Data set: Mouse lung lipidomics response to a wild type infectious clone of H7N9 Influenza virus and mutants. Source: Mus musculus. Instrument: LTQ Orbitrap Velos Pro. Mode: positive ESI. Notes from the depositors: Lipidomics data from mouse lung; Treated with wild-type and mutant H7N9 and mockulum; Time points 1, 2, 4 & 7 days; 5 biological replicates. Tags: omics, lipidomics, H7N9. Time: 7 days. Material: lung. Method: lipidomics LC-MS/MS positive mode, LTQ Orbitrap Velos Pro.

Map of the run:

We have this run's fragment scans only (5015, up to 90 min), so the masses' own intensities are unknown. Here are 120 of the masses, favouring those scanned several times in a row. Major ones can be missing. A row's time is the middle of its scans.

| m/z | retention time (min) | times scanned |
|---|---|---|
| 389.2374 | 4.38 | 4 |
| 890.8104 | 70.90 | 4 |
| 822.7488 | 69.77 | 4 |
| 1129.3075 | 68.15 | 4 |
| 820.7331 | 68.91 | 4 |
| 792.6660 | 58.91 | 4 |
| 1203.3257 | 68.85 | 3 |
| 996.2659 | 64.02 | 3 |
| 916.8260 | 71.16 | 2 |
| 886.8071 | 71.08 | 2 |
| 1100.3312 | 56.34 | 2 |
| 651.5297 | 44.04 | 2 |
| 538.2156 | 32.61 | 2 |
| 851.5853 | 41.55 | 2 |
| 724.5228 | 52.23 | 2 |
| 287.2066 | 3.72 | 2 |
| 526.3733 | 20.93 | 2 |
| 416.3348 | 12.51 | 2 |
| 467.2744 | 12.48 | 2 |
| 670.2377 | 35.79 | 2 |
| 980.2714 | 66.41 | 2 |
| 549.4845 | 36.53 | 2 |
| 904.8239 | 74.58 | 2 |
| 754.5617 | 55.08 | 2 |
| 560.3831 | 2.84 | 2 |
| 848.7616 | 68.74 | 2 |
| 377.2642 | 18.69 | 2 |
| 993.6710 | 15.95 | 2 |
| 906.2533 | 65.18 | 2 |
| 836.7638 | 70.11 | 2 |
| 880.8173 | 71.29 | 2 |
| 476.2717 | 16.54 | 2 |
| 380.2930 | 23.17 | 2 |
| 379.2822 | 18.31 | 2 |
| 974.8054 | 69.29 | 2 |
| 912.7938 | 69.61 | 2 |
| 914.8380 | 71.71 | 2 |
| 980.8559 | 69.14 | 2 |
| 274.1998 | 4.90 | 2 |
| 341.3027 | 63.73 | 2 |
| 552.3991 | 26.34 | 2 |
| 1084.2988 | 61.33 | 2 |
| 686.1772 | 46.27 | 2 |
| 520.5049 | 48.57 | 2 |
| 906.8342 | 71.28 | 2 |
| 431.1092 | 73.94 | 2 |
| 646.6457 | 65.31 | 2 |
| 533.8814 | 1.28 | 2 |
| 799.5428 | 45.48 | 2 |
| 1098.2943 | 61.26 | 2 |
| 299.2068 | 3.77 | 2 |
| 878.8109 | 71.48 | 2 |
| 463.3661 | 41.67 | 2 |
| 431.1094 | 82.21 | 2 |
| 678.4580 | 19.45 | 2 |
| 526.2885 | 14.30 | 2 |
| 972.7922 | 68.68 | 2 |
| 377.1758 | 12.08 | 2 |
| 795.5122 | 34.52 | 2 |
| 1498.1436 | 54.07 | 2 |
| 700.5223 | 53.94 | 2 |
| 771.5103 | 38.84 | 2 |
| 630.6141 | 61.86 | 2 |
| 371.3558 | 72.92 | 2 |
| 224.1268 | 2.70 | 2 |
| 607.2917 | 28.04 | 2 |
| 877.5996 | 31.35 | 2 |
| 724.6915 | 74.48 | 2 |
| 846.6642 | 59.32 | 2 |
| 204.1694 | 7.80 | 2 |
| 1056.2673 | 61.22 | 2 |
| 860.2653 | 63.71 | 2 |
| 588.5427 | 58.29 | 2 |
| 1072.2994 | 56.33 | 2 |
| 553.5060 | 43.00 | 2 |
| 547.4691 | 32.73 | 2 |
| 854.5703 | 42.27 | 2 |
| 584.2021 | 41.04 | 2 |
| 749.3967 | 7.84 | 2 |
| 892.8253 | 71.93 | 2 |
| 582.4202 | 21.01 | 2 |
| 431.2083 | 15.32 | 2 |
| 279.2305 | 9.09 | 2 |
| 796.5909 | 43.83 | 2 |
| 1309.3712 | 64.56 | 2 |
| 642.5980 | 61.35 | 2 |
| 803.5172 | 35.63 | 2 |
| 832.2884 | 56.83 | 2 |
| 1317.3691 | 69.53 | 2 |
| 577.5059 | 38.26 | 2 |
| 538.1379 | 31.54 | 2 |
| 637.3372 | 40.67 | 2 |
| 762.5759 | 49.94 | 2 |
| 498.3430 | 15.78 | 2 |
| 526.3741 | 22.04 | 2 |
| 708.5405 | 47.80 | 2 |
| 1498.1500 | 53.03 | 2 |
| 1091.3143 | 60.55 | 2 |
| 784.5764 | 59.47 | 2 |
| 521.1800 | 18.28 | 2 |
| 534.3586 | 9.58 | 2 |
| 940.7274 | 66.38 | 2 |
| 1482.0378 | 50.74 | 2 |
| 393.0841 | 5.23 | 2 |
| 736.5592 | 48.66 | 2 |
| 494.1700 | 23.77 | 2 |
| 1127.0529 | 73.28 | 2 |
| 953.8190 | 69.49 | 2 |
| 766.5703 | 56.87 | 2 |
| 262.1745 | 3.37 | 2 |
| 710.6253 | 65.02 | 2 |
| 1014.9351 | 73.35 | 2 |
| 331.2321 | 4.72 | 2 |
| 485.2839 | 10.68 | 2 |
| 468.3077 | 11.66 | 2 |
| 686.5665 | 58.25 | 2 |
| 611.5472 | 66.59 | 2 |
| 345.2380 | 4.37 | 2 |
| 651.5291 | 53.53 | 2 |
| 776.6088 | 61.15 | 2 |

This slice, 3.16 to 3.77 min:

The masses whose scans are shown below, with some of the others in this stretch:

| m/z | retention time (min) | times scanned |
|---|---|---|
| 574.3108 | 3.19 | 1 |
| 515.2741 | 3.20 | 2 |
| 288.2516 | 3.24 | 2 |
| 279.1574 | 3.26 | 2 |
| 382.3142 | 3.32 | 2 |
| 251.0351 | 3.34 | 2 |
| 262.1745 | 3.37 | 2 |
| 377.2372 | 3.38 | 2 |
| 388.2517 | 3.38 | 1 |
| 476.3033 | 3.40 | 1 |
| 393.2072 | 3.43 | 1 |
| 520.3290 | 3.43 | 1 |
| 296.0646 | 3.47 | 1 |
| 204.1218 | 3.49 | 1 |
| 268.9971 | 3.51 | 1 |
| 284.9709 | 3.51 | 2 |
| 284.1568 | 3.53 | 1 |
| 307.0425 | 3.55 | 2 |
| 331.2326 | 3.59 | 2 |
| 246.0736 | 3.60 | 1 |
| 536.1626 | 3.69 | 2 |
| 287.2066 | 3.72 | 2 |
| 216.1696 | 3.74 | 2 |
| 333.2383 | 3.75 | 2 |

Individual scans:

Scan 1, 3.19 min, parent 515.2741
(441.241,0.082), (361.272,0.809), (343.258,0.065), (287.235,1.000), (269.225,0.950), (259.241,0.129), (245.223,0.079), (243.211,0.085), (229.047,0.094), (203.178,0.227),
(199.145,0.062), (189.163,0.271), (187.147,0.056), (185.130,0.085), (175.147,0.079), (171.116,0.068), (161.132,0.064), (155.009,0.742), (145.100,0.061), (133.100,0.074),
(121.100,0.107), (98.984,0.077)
Best ion formula, uncertain: C26H44O8P+. Estimated probability 0.82.
Fragment ions: 98.984 H4O4P+; 121.100 C9H13+; 133.100 C10H13+; 145.100 C11H13+; 155.009 C3H8O5P+; 161.132 C12H17+; 171.116 C13H15+; 175.147 C13H19+; 187.147 C14H19+; 189.163 C14H21+; 203.178 C15H23+; 229.047 C6H14O7P+; 259.241 C19H31+; 269.225 C20H29+; 287.235 C20H31O+; 361.272 C23H37O3+ loss of C3H7O5P

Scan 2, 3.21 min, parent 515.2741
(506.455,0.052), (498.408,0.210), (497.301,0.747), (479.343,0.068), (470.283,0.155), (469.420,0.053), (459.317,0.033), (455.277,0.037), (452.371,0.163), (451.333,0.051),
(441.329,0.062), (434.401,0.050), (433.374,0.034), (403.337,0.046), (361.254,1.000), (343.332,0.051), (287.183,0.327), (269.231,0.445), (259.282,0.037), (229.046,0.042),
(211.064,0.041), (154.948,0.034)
Best ion formula, uncertain: C26H44O8P+. This scan alone may not settle the call. Much of the strong signal is not assigned to this ion.

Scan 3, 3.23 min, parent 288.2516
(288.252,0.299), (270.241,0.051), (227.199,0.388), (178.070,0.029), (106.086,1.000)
[M+H]+ of C16H33NO3; probably Lauryl diethanolamide, CCCCCCCCCCCC(=O)N(CCO)CCO or a near isomer. Estimated probability 0.83.
Fragment ions: 106.086 C4H12NO2+ loss of C12H22O; 227.199 C14H27O2+ loss of C2H7NO; 270.241 C16H32NO2+ loss of H2O; 288.252 C16H34NO3+ precursor
Possible structures for C16H33NO3 [M+H]+ (probability): Lauryl diethanolamide, CCCCCCCCCCCC(=O)N(CCO)CCO: 43%; not listed: 57%

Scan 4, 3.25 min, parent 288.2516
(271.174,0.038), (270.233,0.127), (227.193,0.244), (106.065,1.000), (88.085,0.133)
Ion C16H34NO3+, likely [M+H]+ of C16H33NO3; structure open. Estimated probability 0.72.
Fragment ions: 106.065 C7H8N+
Possible structures (probability): Lauryl diethanolamide, CCCCCCCCCCCC(=O)N(CCO)CCO as [M+H]+: 32%; CC1(O)CCC2C(C)(C)C(O)CCC2(C)C1CCO as [M+NH4]+: 4%; 2-amino-3-butoxy-5-(butoxymethyl)-4-methylcyclohexan-1-ol, CCCCOCC1CC(O)C(N)C(OCCCC)C1C as [M+H]+: 3%; not listed: 61%

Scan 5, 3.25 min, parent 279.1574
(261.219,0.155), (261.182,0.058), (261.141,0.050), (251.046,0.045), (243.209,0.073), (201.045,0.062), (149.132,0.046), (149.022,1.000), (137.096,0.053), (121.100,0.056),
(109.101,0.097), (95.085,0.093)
Ion C16H23O4+, likely [M+H]+ of C16H22O4; structure open. Estimated probability 0.95.
Fragment ions: 95.085 C7H11+ loss of C9H12O4; 109.101 C8H13+ loss of C8H10O4; 121.100 C9H13+ loss of C7H10O4; 137.096 C9H13O+ loss of C7H10O3; 149.022 C8H5O3+ loss of C8H18O; 149.132 C11H17+ loss of C5H6O4

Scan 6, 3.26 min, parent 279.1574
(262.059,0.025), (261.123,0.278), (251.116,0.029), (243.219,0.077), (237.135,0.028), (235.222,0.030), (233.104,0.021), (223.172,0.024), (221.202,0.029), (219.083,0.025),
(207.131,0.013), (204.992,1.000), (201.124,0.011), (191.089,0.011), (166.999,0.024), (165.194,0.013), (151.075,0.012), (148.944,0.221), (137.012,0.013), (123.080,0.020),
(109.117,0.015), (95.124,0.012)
Ion formula C16H23O4+; adduct and structure open. This scan alone may not settle the call. Much of the strong signal is not assigned to this ion.

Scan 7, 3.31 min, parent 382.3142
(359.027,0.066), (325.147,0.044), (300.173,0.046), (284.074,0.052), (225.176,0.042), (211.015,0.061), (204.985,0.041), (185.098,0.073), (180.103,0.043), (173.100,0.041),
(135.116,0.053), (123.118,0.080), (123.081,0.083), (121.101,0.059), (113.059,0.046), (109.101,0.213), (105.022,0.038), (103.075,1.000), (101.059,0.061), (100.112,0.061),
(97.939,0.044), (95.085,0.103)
Small ions: 135.116 C10H15+, 123.081 C8H11O+, 121.101 C9H13+, 109.101 C8H13+, 103.075 C5H11O2+, 100.112 C6H14N+, 95.085 C7H11+. Formula: undetermined. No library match.

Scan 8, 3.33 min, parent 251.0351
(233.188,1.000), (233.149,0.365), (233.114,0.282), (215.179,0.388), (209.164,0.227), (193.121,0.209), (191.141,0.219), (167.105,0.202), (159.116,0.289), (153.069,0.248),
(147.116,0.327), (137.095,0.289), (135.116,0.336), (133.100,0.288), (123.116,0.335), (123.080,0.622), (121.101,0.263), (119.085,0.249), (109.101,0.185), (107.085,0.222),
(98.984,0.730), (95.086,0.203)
Formula: undetermined. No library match.

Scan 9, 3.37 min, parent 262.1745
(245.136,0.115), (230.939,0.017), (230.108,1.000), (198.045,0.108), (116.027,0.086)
Best ion formula, uncertain: C11H24N3O4+. This scan alone may not settle the call. Much of the strong signal is not assigned to this ion.

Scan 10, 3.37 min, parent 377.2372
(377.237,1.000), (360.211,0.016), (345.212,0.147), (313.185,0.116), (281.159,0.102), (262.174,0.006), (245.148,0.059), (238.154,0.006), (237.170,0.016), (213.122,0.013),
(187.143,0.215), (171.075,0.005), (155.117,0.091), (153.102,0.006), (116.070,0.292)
Tentatively COC(=O)NCCCNCCCCN(CCCNC(=O)OC)C(=O)OC (C16H32N4O6, [M+H]+). Estimated probability 0.70.
Fragment ions: 116.070 C5H10NO2+; 155.117 C8H15N2O+; 187.143 C9H19N2O2+ loss of C7H14N2O4; 213.122 C10H17N2O3+ loss of C6H16N2O3; 245.148 C11H21N2O4+ loss of C5H12N2O2; 281.159 C13H21N4O3+; 313.185 C14H25N4O4+; 345.212 C15H29N4O5+ loss of CH4O; 360.211 C16H30N3O6+ loss of NH3; 377.237 C16H33N4O6+ precursor
Possible structures for C16H32N4O6 [M+H]+ (probability): COC(=O)NCCCNCCCCN(CCCNC(=O)OC)C(=O)OC: 70%; not listed: 30%

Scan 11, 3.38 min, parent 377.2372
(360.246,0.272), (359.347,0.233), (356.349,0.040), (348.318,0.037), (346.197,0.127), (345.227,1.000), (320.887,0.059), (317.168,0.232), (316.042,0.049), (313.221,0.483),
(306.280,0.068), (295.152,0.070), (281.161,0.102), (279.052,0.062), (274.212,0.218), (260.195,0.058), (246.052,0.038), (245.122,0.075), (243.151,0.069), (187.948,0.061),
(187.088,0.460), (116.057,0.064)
Best ion formula, uncertain: C16H33N4O6+. This scan alone may not settle the call.

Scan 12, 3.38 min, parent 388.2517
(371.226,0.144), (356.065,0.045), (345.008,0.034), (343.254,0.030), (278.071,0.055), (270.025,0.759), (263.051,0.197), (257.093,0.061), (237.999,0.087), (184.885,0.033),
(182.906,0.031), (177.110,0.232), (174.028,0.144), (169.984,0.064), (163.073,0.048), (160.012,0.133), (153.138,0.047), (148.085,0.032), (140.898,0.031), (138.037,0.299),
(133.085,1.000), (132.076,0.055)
[M+NH4]+ of C16H34O9, probably Octaethylene glycol, OCCOCCOCCOCCOCCOCCOCCOCCO.

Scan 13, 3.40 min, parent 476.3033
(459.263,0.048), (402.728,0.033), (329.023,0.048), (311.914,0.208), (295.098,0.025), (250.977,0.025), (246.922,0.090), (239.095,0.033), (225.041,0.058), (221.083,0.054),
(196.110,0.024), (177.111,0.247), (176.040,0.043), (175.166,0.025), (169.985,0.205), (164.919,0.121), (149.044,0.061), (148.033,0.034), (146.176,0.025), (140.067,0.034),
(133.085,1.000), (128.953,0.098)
[M+NH4]+ of C20H42O11, probably decaethylene glycol, OCCOCCOCCOCCOCCOCCOCCOCCOCCOCCO. Estimated probability 0.78. Class: Organooxygen compounds.
Fragment ions: 133.085 C6H13O3+ (piece *CCOCCOCCO); 149.044 C5H9O5+; 177.111 C8H17O4+ (piece *CCOCCOCCOCCO)
Possible structures for C20H42O11 [M+NH4]+ (probability): decaethylene glycol, OCCOCCOCCOCCOCCOCCOCCOCCOCCOCCO: 78%; not listed: 22%

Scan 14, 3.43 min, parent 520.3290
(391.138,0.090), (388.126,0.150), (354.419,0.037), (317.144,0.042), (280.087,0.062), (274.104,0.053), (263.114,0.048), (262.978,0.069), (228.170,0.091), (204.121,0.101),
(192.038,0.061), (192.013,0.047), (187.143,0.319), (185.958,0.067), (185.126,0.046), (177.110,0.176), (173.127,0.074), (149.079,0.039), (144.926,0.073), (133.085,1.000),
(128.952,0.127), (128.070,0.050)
[M+NH4]+ of C22H46O12, probably undecaethylene glycol, OCCOCCOCCOCCOCCOCCOCCOCCOCCOCCOCCO. Estimated probability 0.81. Class: Organooxygen compounds.
Fragment ions: 133.085 C6H13O3+ (piece *CCOCCOCCO); 177.110 C8H17O4+ (piece *CCOCCOCCOCCO); 192.013 C5H6NO7+; 204.121 C9H18NO4+
Possible structures for C22H46O12 [M+NH4]+ (probability): undecaethylene glycol, OCCOCCOCCOCCOCCOCCOCCOCCOCCOCCOCCO: 81%; not listed: 19%

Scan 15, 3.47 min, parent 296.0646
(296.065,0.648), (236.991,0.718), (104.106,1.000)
Tentatively Glycero-3-phosphocholine, C[N+](C)(C)CCOP(=O)([O-])OCC(O)CO (C8H20NO6P, [M+K]+). This scan alone may not settle the call. Estimated probability 0.63.
Fragment ions: 104.106 C5H14NO+ loss of C3H6KO5P; 236.991 C5H11KO6P+ loss of C3H9N; 296.065 C8H20KNO6P+ precursor
Possible structures for C8H20NO6P [M+K]+ (probability): Glycero-3-phosphocholine, C[N+](C)(C)CCOP(=O)([O-])OCC(O)CO: 63%; not listed: 37%

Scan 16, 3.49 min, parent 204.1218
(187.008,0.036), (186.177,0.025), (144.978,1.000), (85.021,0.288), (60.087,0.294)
Best ion formula, uncertain: C9H18NO4+. This scan alone may not settle the call. Much of the strong signal is not assigned to this ion.

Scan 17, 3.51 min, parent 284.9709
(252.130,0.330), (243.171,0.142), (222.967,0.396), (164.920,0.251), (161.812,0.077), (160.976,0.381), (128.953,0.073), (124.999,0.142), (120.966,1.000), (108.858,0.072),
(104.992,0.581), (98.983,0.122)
Reads as inorganic or metal-containing ion. Estimated probability 0.80.

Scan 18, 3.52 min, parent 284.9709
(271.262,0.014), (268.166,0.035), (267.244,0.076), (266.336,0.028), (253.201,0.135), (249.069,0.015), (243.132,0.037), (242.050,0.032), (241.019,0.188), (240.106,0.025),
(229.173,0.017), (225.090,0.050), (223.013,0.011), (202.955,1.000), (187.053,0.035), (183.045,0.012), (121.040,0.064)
Reads as inorganic or metal-containing ion. This scan alone may not settle the call. Estimated probability 0.78.

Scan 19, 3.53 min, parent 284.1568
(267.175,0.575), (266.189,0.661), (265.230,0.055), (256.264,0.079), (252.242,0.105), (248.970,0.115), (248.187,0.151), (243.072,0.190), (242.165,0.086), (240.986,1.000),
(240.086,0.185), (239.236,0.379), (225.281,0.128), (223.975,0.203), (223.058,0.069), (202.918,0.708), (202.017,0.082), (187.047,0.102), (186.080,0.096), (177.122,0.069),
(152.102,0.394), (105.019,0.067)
Best ion formula, uncertain: C11H23N3NaO4+. This ion alone may not settle the call. Much of the strong signal is not assigned to this ion.

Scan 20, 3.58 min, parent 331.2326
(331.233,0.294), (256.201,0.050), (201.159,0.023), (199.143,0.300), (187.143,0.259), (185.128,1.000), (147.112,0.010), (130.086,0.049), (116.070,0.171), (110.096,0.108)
Small ions: 116.070 C5H10NO2+, 110.096 C7H12N+. Ranked ion formulas (unconfirmed): C15H31N4O4+, score 0.15. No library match.

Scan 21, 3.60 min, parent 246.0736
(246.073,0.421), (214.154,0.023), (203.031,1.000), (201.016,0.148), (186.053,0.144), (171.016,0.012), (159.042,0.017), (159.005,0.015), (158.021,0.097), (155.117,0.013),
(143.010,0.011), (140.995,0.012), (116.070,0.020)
Mass differences fit C2H7N to 201.016, C2H4O2 to 186.053. Formula: undetermined. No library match.

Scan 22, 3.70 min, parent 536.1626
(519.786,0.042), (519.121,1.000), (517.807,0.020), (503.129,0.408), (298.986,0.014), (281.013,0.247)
Reads as siloxane background ion. This scan alone may not settle the call. Estimated probability 0.93.

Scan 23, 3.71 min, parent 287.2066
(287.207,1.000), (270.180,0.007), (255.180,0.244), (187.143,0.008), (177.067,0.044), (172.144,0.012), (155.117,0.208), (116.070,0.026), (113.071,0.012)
Mass differences fit CH4O to 255.180. Ranked ion formulas (unconfirmed): C13H27N4O3+, score 0.76. Top candidate: [M+H]+ of C13H26N4O3. If C13H27N4O3+: peaks explained: 255.180 C12H23N4O2+, 172.144 C8H18N3O+, 155.117 C8H15N2O+, 116.070 C5H10NO2+, 113.071 C5H9N2O+. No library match.

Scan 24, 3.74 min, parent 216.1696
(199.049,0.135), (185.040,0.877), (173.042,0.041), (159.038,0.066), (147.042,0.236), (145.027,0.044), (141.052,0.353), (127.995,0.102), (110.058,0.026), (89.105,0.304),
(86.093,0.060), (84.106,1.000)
Ion formula C10H22N3O2+; adduct and structure open. This scan alone may not settle the call. Much of the strong signal is not assigned to this ion.

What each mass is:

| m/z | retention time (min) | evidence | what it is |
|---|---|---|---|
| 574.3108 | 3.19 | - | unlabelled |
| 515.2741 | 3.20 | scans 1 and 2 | tentatively C26H44O8P+ |
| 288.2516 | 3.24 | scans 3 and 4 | likely Lauryl diethanolamide or an isomer, C16H33NO3 [M+H]+, usually a lab contaminant |
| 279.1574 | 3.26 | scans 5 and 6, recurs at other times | probably C16H22O4 [M+H]+ (perhaps background, or a peak's tail) |
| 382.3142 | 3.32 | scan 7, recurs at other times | unlabelled (perhaps background, or a peak's tail) |
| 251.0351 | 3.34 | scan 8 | unlabelled |
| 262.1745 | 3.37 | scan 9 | tentatively C11H24N3O4+ (the spectrum may be mixed) |
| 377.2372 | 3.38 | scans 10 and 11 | tentatively COC(=O)NCCCNCCCCN(CCCNC(=O)OC)C(=O)OC, C16H32N4O6 [M+H]+ |
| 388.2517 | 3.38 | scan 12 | likely Octaethylene glycol, C16H34O9 [M+NH4]+, usually a lab contaminant |
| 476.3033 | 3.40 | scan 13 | likely decaethylene glycol, C20H42O11 [M+NH4]+, usually a lab contaminant |
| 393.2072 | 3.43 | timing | probably [M+Na]+ of the molecule that gives 388.2517 (likely Octaethylene glycol), usually a lab contaminant |
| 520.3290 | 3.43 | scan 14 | likely undecaethylene glycol, C22H46O12 [M+NH4]+, usually a lab contaminant |
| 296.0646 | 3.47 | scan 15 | tentatively Glycero-3-phosphocholine, C8H20NO6P [M+K]+ |
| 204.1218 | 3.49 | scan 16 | tentatively C9H18NO4+ (the spectrum may be mixed) |
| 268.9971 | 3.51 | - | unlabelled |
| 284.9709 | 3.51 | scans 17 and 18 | probably an inorganic or metal-containing ion |
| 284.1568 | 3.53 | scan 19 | tentatively C11H23N3NaO4+ (the spectrum may be mixed) |
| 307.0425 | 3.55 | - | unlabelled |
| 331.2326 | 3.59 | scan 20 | unlabelled |
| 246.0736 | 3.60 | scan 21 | unlabelled |
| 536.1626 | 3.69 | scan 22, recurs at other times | probably a siloxane background ion (perhaps background, or a peak's tail) |
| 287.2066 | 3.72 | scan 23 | unlabelled |
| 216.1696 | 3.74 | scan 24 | probably C10H22N3O2+ (the spectrum may be mixed) |
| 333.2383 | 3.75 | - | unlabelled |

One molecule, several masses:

- At 3.38 min, 2 masses probably come from one molecule, likely Octaethylene glycol (C16H34O9), usually a lab contaminant: 388.2517 [M+NH4]+ and 393.2072 [M+Na]+.